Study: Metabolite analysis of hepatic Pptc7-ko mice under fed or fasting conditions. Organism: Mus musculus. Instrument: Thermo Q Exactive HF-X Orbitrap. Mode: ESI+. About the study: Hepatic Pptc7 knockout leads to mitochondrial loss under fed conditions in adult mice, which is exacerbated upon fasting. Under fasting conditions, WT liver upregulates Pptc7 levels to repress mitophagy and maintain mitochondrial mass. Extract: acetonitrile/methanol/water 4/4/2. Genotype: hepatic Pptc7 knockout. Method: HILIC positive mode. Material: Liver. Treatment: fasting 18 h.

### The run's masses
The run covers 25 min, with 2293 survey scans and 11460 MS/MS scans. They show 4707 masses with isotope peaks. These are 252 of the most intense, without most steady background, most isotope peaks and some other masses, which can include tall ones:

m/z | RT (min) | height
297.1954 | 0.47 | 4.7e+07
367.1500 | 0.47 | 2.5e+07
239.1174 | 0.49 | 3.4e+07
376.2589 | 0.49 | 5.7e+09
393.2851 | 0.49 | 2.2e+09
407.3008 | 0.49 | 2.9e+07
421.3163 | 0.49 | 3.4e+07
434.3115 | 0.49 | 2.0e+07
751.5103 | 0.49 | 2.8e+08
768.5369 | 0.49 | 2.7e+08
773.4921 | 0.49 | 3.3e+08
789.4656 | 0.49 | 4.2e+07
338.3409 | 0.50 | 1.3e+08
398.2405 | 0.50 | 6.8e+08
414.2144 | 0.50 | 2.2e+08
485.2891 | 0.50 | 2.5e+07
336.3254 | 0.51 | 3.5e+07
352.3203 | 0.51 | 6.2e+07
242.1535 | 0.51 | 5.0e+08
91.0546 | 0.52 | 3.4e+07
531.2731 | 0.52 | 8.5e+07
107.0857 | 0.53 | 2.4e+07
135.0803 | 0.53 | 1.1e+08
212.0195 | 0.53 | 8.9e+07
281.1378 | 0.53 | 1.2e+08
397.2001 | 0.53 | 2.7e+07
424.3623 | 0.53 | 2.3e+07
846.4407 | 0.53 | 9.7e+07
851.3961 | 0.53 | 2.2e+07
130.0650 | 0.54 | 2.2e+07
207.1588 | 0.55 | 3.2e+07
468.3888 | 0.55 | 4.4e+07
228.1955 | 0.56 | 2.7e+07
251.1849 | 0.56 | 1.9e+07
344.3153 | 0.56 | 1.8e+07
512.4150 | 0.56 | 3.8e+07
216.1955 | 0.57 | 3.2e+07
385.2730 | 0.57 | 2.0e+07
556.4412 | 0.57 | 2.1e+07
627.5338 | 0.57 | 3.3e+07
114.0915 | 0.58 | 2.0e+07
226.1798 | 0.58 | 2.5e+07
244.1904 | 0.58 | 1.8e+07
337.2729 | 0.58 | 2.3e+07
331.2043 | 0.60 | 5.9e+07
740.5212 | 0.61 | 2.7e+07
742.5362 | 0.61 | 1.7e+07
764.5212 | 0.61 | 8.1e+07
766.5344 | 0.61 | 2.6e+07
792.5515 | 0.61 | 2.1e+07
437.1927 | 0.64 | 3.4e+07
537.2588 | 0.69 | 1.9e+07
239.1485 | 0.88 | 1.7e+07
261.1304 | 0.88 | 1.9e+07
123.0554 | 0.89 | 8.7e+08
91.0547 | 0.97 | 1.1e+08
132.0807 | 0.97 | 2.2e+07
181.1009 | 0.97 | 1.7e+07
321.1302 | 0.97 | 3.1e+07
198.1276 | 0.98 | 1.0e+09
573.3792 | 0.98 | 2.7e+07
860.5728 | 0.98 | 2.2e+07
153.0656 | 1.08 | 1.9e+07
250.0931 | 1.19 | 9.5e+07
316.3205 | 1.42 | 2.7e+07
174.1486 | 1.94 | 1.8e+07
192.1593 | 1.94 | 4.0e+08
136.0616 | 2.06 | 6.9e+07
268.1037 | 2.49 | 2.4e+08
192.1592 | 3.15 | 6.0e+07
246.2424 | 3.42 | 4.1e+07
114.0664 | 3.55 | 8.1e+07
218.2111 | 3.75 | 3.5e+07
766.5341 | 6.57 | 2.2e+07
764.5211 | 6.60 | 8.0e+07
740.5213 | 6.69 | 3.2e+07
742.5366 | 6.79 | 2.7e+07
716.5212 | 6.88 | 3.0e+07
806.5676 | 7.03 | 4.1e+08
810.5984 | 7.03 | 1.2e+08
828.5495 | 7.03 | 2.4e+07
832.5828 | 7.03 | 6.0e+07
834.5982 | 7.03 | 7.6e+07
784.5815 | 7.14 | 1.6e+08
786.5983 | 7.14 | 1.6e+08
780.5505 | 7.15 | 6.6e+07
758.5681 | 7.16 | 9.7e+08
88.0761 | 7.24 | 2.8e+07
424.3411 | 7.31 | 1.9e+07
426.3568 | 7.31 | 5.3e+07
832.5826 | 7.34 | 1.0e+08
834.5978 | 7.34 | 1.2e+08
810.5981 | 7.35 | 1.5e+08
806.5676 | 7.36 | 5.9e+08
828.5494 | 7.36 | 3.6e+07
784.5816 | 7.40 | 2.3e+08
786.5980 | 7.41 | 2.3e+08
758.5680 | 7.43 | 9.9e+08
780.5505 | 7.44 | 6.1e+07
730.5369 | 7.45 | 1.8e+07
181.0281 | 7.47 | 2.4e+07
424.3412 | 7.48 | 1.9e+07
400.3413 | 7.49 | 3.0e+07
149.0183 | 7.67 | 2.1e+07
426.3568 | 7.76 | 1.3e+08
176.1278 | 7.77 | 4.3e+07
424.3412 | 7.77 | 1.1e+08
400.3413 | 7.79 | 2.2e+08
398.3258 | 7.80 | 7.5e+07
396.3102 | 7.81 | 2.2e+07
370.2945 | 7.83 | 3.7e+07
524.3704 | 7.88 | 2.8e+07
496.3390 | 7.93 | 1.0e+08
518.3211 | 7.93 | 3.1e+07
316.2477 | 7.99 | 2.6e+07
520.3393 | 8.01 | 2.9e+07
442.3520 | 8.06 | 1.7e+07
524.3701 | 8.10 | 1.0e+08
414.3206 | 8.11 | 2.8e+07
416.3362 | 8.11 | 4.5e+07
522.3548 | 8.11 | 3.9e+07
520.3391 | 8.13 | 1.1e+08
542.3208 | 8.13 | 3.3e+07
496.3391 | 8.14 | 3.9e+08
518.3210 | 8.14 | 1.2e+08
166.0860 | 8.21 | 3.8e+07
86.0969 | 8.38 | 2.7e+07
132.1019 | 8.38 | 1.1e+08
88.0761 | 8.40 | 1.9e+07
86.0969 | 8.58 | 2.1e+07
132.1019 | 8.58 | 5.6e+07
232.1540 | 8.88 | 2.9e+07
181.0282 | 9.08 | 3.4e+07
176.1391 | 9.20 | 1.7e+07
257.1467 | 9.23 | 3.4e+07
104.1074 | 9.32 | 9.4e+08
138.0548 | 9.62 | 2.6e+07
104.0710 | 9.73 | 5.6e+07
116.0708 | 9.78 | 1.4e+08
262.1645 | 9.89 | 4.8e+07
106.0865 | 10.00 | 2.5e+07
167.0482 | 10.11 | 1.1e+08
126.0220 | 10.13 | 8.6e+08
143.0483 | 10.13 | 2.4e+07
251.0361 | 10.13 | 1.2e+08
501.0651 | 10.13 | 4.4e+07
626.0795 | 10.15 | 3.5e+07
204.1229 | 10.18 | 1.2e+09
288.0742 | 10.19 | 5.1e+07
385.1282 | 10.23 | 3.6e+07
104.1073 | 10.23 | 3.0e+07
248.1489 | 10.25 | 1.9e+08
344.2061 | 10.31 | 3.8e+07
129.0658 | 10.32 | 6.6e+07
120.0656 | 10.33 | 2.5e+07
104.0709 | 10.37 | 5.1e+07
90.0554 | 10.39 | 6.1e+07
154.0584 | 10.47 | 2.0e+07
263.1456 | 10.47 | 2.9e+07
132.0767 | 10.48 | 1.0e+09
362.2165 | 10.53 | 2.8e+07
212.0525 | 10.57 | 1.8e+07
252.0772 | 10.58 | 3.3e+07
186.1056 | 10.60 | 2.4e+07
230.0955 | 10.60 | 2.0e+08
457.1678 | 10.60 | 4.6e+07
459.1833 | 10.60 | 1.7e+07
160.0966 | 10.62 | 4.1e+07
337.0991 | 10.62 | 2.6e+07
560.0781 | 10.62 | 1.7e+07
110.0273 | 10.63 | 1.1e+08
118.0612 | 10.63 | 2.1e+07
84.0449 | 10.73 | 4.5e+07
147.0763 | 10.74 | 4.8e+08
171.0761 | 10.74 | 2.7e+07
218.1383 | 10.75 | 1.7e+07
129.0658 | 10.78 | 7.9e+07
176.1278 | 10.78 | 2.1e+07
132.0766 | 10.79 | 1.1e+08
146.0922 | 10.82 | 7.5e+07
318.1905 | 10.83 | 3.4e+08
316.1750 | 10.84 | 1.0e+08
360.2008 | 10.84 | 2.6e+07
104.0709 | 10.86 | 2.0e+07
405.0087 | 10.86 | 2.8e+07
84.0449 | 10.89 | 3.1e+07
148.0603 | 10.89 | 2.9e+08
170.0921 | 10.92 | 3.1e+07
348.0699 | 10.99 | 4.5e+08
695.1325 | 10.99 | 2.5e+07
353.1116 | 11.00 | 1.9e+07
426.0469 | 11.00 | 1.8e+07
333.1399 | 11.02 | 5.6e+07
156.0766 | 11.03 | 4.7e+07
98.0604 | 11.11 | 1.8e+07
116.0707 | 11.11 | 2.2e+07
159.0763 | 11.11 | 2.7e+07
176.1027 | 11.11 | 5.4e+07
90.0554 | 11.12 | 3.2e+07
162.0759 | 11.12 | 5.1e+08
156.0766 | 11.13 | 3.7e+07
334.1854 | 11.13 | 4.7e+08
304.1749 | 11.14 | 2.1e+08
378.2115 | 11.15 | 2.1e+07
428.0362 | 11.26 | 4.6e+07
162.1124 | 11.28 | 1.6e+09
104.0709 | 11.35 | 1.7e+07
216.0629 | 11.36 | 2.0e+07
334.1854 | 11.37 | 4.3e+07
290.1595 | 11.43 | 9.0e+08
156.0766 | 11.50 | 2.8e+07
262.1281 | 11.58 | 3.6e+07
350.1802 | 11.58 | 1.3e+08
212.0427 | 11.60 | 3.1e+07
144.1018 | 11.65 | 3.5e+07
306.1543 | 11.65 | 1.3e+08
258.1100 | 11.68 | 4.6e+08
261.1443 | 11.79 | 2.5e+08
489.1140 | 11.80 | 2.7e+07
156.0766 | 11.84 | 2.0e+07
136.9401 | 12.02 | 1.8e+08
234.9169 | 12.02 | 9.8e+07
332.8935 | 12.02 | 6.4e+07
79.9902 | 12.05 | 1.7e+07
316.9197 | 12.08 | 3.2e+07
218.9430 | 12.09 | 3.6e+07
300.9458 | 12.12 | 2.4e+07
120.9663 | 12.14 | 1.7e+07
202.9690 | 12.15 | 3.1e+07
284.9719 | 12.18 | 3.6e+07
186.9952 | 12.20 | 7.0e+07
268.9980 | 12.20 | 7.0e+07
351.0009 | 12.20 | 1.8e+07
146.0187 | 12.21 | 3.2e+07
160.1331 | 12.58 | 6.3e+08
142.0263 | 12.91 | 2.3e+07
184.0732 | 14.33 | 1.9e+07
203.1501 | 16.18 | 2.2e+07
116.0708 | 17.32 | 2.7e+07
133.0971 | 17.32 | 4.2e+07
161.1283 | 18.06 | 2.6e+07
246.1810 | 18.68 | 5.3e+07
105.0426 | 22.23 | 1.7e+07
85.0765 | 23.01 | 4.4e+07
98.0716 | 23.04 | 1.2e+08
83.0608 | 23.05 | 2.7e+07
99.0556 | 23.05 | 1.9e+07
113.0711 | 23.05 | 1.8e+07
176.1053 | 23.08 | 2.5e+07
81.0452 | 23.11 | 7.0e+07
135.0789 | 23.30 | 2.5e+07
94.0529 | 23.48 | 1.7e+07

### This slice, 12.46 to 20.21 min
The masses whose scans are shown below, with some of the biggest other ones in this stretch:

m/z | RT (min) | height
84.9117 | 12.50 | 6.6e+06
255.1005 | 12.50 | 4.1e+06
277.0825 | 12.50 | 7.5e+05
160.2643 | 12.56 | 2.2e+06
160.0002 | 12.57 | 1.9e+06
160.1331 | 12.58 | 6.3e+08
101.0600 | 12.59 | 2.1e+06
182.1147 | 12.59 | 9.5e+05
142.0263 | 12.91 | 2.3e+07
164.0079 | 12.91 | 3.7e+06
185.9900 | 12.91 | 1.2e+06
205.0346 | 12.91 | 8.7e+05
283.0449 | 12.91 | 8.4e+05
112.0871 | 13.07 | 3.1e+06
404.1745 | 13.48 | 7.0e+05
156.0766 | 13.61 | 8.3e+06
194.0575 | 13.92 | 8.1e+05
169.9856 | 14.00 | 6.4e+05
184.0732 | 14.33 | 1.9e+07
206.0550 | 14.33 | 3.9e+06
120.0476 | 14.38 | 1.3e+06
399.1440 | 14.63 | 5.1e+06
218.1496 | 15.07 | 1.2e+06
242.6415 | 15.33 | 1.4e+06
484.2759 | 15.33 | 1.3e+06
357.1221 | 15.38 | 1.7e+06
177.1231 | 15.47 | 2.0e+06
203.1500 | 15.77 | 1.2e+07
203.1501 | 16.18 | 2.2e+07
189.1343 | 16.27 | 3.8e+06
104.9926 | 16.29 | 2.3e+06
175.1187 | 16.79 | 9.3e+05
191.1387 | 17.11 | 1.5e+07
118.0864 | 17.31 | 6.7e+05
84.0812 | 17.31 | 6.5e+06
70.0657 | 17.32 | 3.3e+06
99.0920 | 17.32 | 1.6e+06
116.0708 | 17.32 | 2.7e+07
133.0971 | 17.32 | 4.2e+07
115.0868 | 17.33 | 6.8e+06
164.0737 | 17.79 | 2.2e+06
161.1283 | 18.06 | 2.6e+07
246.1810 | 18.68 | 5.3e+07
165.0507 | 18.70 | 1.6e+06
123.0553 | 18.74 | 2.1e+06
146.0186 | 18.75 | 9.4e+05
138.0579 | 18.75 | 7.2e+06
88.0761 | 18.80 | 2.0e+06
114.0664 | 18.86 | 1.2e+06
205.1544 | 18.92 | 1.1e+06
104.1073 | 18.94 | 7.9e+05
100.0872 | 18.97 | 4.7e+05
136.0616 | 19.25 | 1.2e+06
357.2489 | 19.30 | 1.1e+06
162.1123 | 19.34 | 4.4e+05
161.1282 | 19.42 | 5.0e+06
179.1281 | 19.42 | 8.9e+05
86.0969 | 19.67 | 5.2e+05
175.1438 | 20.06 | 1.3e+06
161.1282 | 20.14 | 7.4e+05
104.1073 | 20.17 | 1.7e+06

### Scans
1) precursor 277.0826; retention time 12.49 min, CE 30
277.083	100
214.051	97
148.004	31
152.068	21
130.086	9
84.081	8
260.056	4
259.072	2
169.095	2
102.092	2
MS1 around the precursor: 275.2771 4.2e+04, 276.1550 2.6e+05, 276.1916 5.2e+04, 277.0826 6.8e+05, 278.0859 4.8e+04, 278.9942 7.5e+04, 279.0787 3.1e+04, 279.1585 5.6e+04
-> Likely formula C8H18N2O5S ([M+Na]+, ion C8H18N2NaO5S+). Class: Carboxylic acids and derivatives. Another ion of the same compound would help confirm this.
Peak assignments: 84.081: C5H10N+; 130.086: C6H12NO2+; 152.068: C6H11NNaO2+; 214.051: C7H13NNaO3S+ (loss of CH5NO2); 277.083: C8H18N2NaO5S+ (precursor)

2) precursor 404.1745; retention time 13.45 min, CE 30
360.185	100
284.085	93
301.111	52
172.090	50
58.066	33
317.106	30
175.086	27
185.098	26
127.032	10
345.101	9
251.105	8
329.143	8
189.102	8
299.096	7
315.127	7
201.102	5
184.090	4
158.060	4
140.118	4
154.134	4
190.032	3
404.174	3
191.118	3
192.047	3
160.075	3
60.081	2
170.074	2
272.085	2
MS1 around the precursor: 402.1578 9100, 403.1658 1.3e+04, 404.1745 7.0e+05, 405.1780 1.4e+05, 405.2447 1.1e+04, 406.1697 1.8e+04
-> Neutral losses: CO2 to 360.185. Formula: undetermined. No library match.

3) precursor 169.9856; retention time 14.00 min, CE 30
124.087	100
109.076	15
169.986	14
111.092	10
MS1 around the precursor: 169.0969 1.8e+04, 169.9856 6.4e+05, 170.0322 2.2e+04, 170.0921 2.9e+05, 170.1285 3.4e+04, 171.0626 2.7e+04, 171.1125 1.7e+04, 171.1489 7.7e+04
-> Formula: undetermined. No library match.

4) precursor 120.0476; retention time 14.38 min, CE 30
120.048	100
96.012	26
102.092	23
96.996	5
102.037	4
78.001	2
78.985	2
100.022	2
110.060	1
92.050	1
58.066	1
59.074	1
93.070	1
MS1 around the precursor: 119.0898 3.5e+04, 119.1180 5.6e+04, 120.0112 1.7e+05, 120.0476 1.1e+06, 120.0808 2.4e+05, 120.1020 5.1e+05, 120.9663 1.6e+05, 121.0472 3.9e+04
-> Neutral losses: H2O to 102.037. Formula: undetermined. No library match.

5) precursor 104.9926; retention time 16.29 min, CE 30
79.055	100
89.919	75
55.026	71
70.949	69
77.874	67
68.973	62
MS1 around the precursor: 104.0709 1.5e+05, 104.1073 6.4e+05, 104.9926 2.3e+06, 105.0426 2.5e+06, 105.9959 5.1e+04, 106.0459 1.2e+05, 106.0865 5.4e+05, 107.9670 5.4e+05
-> Likely inorganic or metal-containing ion. The spectrum may be mixed.

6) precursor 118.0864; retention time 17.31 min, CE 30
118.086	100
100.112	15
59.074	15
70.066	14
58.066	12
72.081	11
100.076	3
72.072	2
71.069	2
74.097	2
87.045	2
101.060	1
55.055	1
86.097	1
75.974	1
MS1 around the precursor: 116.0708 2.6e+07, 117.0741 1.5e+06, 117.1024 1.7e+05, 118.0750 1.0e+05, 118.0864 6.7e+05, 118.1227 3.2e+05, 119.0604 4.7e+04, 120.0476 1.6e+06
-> Ion formula C5H12NO2+; adduct and structure open. Class: Carboxylic acids and derivatives.
Peak assignments: 55.055: C4H7+ (loss of CH5NO2); 58.066: C3H8N+ (loss of C2H4O2); 70.066: C4H8N+ (loss of CH4O2); 72.081: C4H10N+ (loss of CH2O2); 74.097: C4H12N+ (loss of CO2); 87.045: C4H7O2+ (loss of CH5N); 100.076: C5H10NO+ (loss of H2O); 101.060: C5H9O2+ (loss of NH3); 118.086: C5H12NO2+ (precursor)

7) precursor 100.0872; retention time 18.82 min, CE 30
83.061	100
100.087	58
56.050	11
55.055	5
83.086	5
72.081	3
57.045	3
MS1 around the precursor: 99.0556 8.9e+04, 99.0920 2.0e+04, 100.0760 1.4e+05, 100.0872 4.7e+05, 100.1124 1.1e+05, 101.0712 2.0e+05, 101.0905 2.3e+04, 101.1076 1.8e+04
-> Likely formula C4H9N3 ([M+H]+, ion C4H10N3+).
Peak assignments: 56.050: C3H6N+ (loss of CH4N2); 83.061: C4H7N2+ (loss of NH3); 100.087: C4H10N3+ (precursor)

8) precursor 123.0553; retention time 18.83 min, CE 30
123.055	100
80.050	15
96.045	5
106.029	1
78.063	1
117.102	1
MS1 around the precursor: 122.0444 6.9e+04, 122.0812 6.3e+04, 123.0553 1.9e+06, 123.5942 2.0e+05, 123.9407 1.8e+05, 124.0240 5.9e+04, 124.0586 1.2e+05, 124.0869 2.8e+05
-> [M+H]+ of C6H6N2O, probably Nicotinamide, NC(=O)c1cccnc1. Class: Pyridines and derivatives.
Possible structures for C6H6N2O [M+H]+ (probability): Nicotinamide, NC(=O)c1cccnc1 0.73; other 0.27
Peak assignments: 80.050: C5H6N+ (loss of HNCO); 96.045: C5H6NO+ (loss of HCN); 106.029: C6H4NO+ (loss of NH3); 123.055: C6H7N2O+ (precursor)

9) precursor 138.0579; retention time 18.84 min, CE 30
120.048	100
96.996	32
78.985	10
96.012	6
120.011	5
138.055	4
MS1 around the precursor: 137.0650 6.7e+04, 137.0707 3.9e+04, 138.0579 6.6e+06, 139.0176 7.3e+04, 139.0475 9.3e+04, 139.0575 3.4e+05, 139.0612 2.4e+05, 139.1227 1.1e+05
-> Neutral losses: H2O to 120.048, C3H9N to 78.985. Formula: undetermined. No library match.

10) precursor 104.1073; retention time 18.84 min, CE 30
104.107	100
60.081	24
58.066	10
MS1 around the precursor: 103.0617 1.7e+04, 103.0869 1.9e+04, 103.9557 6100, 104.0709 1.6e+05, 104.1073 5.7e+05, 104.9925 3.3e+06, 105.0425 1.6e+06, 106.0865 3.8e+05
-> [M]+ of C5H14NO, probably Choline, C[N+](C)(C)CCO. Class: Organonitrogen compounds. This scan alone may not settle the call.
Possible structures for C5H14NO [M]+ (probability): Choline, C[N+](C)(C)CCO 0.87; other 0.13
Peak assignments: 58.066: C3H8N+ dimethyliminium; 60.081: C3H10N+ protonated trimethylamine; 104.107: C5H14NO+ (precursor)

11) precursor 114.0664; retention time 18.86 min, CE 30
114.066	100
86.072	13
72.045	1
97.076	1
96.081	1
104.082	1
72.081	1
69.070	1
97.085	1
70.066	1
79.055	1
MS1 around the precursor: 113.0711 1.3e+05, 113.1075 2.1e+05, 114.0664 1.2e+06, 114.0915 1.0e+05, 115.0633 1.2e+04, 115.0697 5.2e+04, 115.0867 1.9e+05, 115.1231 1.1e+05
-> Tentatively Creatinine, CN1CC(=O)NC1=N or a related isomer (C4H7N3O, [M+H]+). Class: Carboxylic acids and derivatives.
Possible structures (probability): Creatinine, CN1CC(=O)NC1=N as [M+H]+ 0.38; Creatine, CN(CC(=O)O)C(=N)N as [M+H-H2O]+ 0.07; other 0.55
Peak assignments: 72.045: C3H6NO+ (loss of CH2N2); 86.072: C3H8N3+ (loss of CO); 114.066: C4H8N3O+ (precursor)

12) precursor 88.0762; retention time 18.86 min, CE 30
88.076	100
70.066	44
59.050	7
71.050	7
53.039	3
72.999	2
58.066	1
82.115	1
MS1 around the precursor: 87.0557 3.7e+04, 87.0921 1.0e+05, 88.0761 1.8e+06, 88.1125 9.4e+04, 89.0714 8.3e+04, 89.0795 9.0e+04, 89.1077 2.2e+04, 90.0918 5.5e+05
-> Likely formula C4H9NO ([M+H]+, ion C4H10NO+).
Possible structures for C4H9NO [M+H]+ (probability): 3-aminobut-3-en-2-ol, C=C(N)C(C)O 0.12; 1-aminobut-3-en-1-ol, C=CCC(N)O 0.04; 2-methylazetidin-2-ol, CC1(O)CCN1 0.04; other 0.80
Peak assignments: 53.039: C4H5+ (loss of H2O + NH3); 59.050: C3H7O+ (loss of CH3N); 70.066: C4H8N+ (loss of H2O); 71.050: C4H7O+ (loss of NH3); 88.076: C4H10NO+ (precursor)

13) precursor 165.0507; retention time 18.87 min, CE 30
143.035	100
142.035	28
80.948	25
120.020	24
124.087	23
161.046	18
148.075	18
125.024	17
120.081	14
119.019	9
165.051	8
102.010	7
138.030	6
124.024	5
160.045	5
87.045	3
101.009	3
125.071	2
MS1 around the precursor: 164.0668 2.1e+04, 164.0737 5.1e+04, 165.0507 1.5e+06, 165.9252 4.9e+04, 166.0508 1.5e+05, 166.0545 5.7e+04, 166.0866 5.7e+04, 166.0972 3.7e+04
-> Probably not a sample metabolite as such: magnesium adduct ion, MgC6H9N2O2+. This scan alone may not settle the call.

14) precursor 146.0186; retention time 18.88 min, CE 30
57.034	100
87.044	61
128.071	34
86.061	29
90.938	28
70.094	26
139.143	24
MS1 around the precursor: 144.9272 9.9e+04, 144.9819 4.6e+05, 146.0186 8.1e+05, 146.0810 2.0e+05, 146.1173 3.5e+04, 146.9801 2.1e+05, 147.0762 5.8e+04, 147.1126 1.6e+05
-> Formula: undetermined. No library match.

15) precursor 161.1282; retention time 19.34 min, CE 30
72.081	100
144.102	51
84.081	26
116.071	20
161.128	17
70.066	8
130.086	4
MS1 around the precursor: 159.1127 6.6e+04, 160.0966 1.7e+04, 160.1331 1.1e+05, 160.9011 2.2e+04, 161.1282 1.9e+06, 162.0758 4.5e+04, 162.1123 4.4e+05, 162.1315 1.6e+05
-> Ion formula C7H17N2O2+; adduct and structure open.
Peak assignments: 70.066: C4H8N+ (loss of C3H9NO2); 72.081: C4H10N+ (loss of C3H7NO2); 84.081: C5H10N+ (loss of C2H7NO2); 116.071: C5H10NO2+ (loss of C2H7N); 130.086: C6H12NO2+ (loss of CH5N); 144.102: C7H14NO2+ (loss of NH3); 161.128: C7H17N2O2+ (precursor)

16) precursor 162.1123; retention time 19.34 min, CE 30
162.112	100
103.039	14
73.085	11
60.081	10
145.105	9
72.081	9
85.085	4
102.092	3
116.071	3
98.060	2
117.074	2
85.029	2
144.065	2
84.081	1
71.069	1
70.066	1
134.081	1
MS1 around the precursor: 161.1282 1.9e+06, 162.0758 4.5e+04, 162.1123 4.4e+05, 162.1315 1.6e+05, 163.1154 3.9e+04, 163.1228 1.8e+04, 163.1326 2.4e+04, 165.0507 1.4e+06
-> Ion formula C7H16NO3+; adduct and structure open.
Peak assignments: 60.081: C3H10N+; 70.066: C4H8N+ (loss of C3H8O3); 72.081: C4H10N+ (loss of C3H6O3); 84.081: C5H10N+ (loss of C2H6O3); 85.029: C4H5O2+; 98.060: C5H8NO+; 102.092: C5H12NO+ (loss of C2H4O2); 103.039: C4H7O3+ (loss of C3H9N); 116.071: C5H10NO2+ (loss of C2H6O); 134.081: C5H12NO3+ (loss of C2H4); 162.112: C7H16NO3+ (precursor)

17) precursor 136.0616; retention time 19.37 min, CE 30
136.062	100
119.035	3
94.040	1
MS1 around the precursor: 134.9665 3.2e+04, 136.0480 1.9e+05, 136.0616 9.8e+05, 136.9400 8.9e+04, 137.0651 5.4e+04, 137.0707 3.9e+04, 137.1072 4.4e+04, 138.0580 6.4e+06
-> Ion formula C5H6N5+; adduct and structure open.
Peak assignments: 94.040: C4H4N3+ (loss of CH2N2); 119.035: C5H3N4+ (loss of NH3); 136.062: C5H6N5+ (precursor)

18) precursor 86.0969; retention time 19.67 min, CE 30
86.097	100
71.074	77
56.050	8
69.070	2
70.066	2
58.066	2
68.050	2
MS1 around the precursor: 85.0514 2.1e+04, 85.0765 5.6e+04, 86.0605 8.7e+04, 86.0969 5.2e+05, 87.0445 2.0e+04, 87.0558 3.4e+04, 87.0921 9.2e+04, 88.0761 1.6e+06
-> Ion formula probably C5H12N+.
Possible structures (probability): n,n,n-trimethylethenaminium, C=C[N+](C)(C)C as [M]+ 0.17; diethyl(methanidylidene)azanium, [CH-]=[N+](CC)CC as [M+H]+ 0.07; N-ethenyl-N-methylethanamine, C=CN(C)CC as [M+H]+ 0.03; other 0.73
Peak assignments: 56.050: C3H6N+ (loss of C2H6); 86.097: C5H12N+ (precursor)

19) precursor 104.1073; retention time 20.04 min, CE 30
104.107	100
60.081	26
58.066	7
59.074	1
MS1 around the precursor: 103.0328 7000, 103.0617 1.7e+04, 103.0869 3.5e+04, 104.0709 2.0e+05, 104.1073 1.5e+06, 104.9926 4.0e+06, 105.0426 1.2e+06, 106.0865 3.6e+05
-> Choline, C[N+](C)(C)CCO; C5H14NO, [M]+. No standard was run. Class: Organonitrogen compounds.
Possible structures for C5H14NO [M]+ (probability): Choline, C[N+](C)(C)CCO 0.93; other 0.07
Peak assignments: 58.066: C3H8N+ dimethyliminium; 60.081: C3H10N+ protonated trimethylamine; 104.107: C5H14NO+ (precursor)

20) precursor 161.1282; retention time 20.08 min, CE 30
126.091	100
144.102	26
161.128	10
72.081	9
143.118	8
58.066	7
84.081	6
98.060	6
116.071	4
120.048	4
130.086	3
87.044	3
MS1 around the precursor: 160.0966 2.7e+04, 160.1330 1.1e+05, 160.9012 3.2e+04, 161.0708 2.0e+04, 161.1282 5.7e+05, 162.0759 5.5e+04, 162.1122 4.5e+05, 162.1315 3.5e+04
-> Ion formula C7H17N2O2+; adduct and structure open.
Peak assignments: 58.066: C3H8N+; 72.081: C4H10N+ (loss of C3H7NO2); 84.081: C5H10N+ (loss of C2H7NO2); 98.060: C5H8NO+; 116.071: C5H10NO2+ (loss of C2H7N); 126.091: C7H12NO+ (loss of H2O + NH3); 143.118: C7H15N2O+ (loss of H2O); 144.102: C7H14NO2+ (loss of NH3); 161.128: C7H17N2O2+ (precursor)

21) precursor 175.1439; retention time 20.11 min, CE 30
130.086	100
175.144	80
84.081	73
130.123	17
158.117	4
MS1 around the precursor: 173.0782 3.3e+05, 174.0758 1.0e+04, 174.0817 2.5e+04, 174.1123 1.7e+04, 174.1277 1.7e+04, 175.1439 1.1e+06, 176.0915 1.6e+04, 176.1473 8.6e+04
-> Likely formula C8H18N2O2 ([M+H]+, ion C8H19N2O2+). Class: Carboxylic acids and derivatives.
Possible structures for C8H18N2O2 [M+H]+ (probability): N6,N6-Dimethyllysine, CN(C)CCCCC(N)C(=O)O 0.38; 2-amino-6-(ethylamino)hexanoic acid, CCNCCCCC(N)C(=O)O 0.05; other 0.57
Peak assignments: 84.081: C5H10N+ (loss of C3H9NO2); 130.086: C6H12NO2+ (loss of C2H7N); 130.123: C7H16NO+ (loss of CH3NO); 175.144: C8H19N2O2+ (precursor)

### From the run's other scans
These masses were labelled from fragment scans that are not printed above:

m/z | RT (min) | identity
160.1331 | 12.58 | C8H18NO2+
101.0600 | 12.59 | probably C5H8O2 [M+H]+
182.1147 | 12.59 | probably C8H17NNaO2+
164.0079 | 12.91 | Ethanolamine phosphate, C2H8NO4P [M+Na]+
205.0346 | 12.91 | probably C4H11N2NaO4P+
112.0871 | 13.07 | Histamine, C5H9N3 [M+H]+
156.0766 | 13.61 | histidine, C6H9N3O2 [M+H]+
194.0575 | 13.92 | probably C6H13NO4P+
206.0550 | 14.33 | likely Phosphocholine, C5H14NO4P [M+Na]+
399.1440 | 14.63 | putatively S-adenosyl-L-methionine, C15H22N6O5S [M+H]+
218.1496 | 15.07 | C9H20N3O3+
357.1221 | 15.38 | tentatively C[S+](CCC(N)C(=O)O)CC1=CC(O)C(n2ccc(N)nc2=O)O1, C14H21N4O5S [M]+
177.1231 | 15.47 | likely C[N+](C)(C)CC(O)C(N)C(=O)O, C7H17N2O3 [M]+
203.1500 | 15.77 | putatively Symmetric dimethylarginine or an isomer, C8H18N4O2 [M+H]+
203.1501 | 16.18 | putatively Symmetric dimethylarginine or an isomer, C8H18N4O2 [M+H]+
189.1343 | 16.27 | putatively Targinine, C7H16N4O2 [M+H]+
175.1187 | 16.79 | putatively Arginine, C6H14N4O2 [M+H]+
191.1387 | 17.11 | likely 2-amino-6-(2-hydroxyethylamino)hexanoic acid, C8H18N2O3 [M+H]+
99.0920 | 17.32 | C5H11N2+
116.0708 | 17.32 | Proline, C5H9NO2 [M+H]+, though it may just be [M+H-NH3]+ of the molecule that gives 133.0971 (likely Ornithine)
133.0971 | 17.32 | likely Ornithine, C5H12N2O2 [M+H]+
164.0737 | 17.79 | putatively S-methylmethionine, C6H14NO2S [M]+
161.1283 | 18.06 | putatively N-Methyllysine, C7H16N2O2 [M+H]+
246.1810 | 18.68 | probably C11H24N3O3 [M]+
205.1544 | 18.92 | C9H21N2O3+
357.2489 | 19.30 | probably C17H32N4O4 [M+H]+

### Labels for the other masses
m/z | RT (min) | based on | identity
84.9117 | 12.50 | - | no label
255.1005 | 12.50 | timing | probably [M+H]+ of the molecule that gives 277.0825 (C8H18N2O5S)
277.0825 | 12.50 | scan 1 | probably C8H18N2O5S [M+Na]+
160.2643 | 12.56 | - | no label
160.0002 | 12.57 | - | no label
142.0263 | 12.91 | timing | probably [M+H]+ of the molecule that gives 164.0079 (Ethanolamine phosphate)
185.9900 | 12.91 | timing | probably [M+2Na-H]+ of the molecule that gives 164.0079 (Ethanolamine phosphate)
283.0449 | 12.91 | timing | probably [2M+H]+ of the molecule that gives 164.0079 (Ethanolamine phosphate)
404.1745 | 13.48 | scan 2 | no label
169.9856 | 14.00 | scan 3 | no label
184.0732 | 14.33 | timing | probably [M+H]+ of the molecule that gives 206.0550 (likely Phosphocholine)
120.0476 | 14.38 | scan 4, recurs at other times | no label (perhaps background, or a peak's tail)
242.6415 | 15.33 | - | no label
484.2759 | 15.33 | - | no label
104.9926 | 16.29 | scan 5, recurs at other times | probably an inorganic or metal-containing ion (perhaps background, or a peak's tail)
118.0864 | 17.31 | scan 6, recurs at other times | C5H12NO2+ (perhaps background, or a peak's tail)
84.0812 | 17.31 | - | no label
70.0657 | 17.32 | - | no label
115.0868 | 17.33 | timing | probably [M+H-H2O]+ of the molecule that gives 133.0971 (likely Ornithine)
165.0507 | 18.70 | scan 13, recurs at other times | probably a magnesium adduct ion (perhaps background, or a peak's tail)
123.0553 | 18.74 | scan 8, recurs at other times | likely Nicotinamide, C6H6N2O [M+H]+ (perhaps background, or a peak's tail)
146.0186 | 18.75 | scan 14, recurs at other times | no label (perhaps background, or a peak's tail)
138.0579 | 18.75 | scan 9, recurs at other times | no label (perhaps background, or a peak's tail)
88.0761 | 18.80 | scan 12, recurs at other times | probably C4H9NO [M+H]+ (perhaps background, or a peak's tail)
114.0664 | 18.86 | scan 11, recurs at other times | tentatively Creatinine or an isomer, C4H7N3O [M+H]+ (perhaps background, or a peak's tail)
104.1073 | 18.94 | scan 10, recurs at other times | likely Choline, C5H14NO [M]+ (perhaps background, or a peak's tail)
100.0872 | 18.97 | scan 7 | probably C4H9N3 [M+H]+
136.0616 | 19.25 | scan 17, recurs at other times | C5H6N5+ (perhaps background, or a peak's tail)
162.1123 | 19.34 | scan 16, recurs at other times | C7H16NO3+ (perhaps background, or a peak's tail)
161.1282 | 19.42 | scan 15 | C7H17N2O2+
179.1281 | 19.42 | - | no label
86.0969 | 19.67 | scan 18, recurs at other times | tentatively C5H12N+ (perhaps background, or a peak's tail)
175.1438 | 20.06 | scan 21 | probably C8H18N2O2 [M+H]+
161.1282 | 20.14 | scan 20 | C7H17N2O2+
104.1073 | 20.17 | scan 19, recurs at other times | Choline, C5H14NO [M]+ (perhaps background, or a peak's tail)

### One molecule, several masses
- At 12.50 min, 2 masses probably come from one molecule, C8H18N2O5S: 277.0825 [M+Na]+ and 255.1005 [M+H]+.
- At 12.91 min, 4 masses probably come from one molecule, Ethanolamine phosphate (C2H8NO4P): 164.0079 [M+Na]+, 142.0263 [M+H]+, 185.9900 [M+2Na-H]+ and 283.0449 [2M+H]+.
- At 14.33 min, 2 masses probably come from one molecule, likely Phosphocholine (C5H14NO4P): 206.0550 [M+Na]+ and 184.0732 [M+H]+.
- At 17.32 min, 2 masses probably come from one molecule, likely Ornithine (C5H12N2O2): 133.0971 [M+H]+ and 115.0868 [M+H-H2O]+.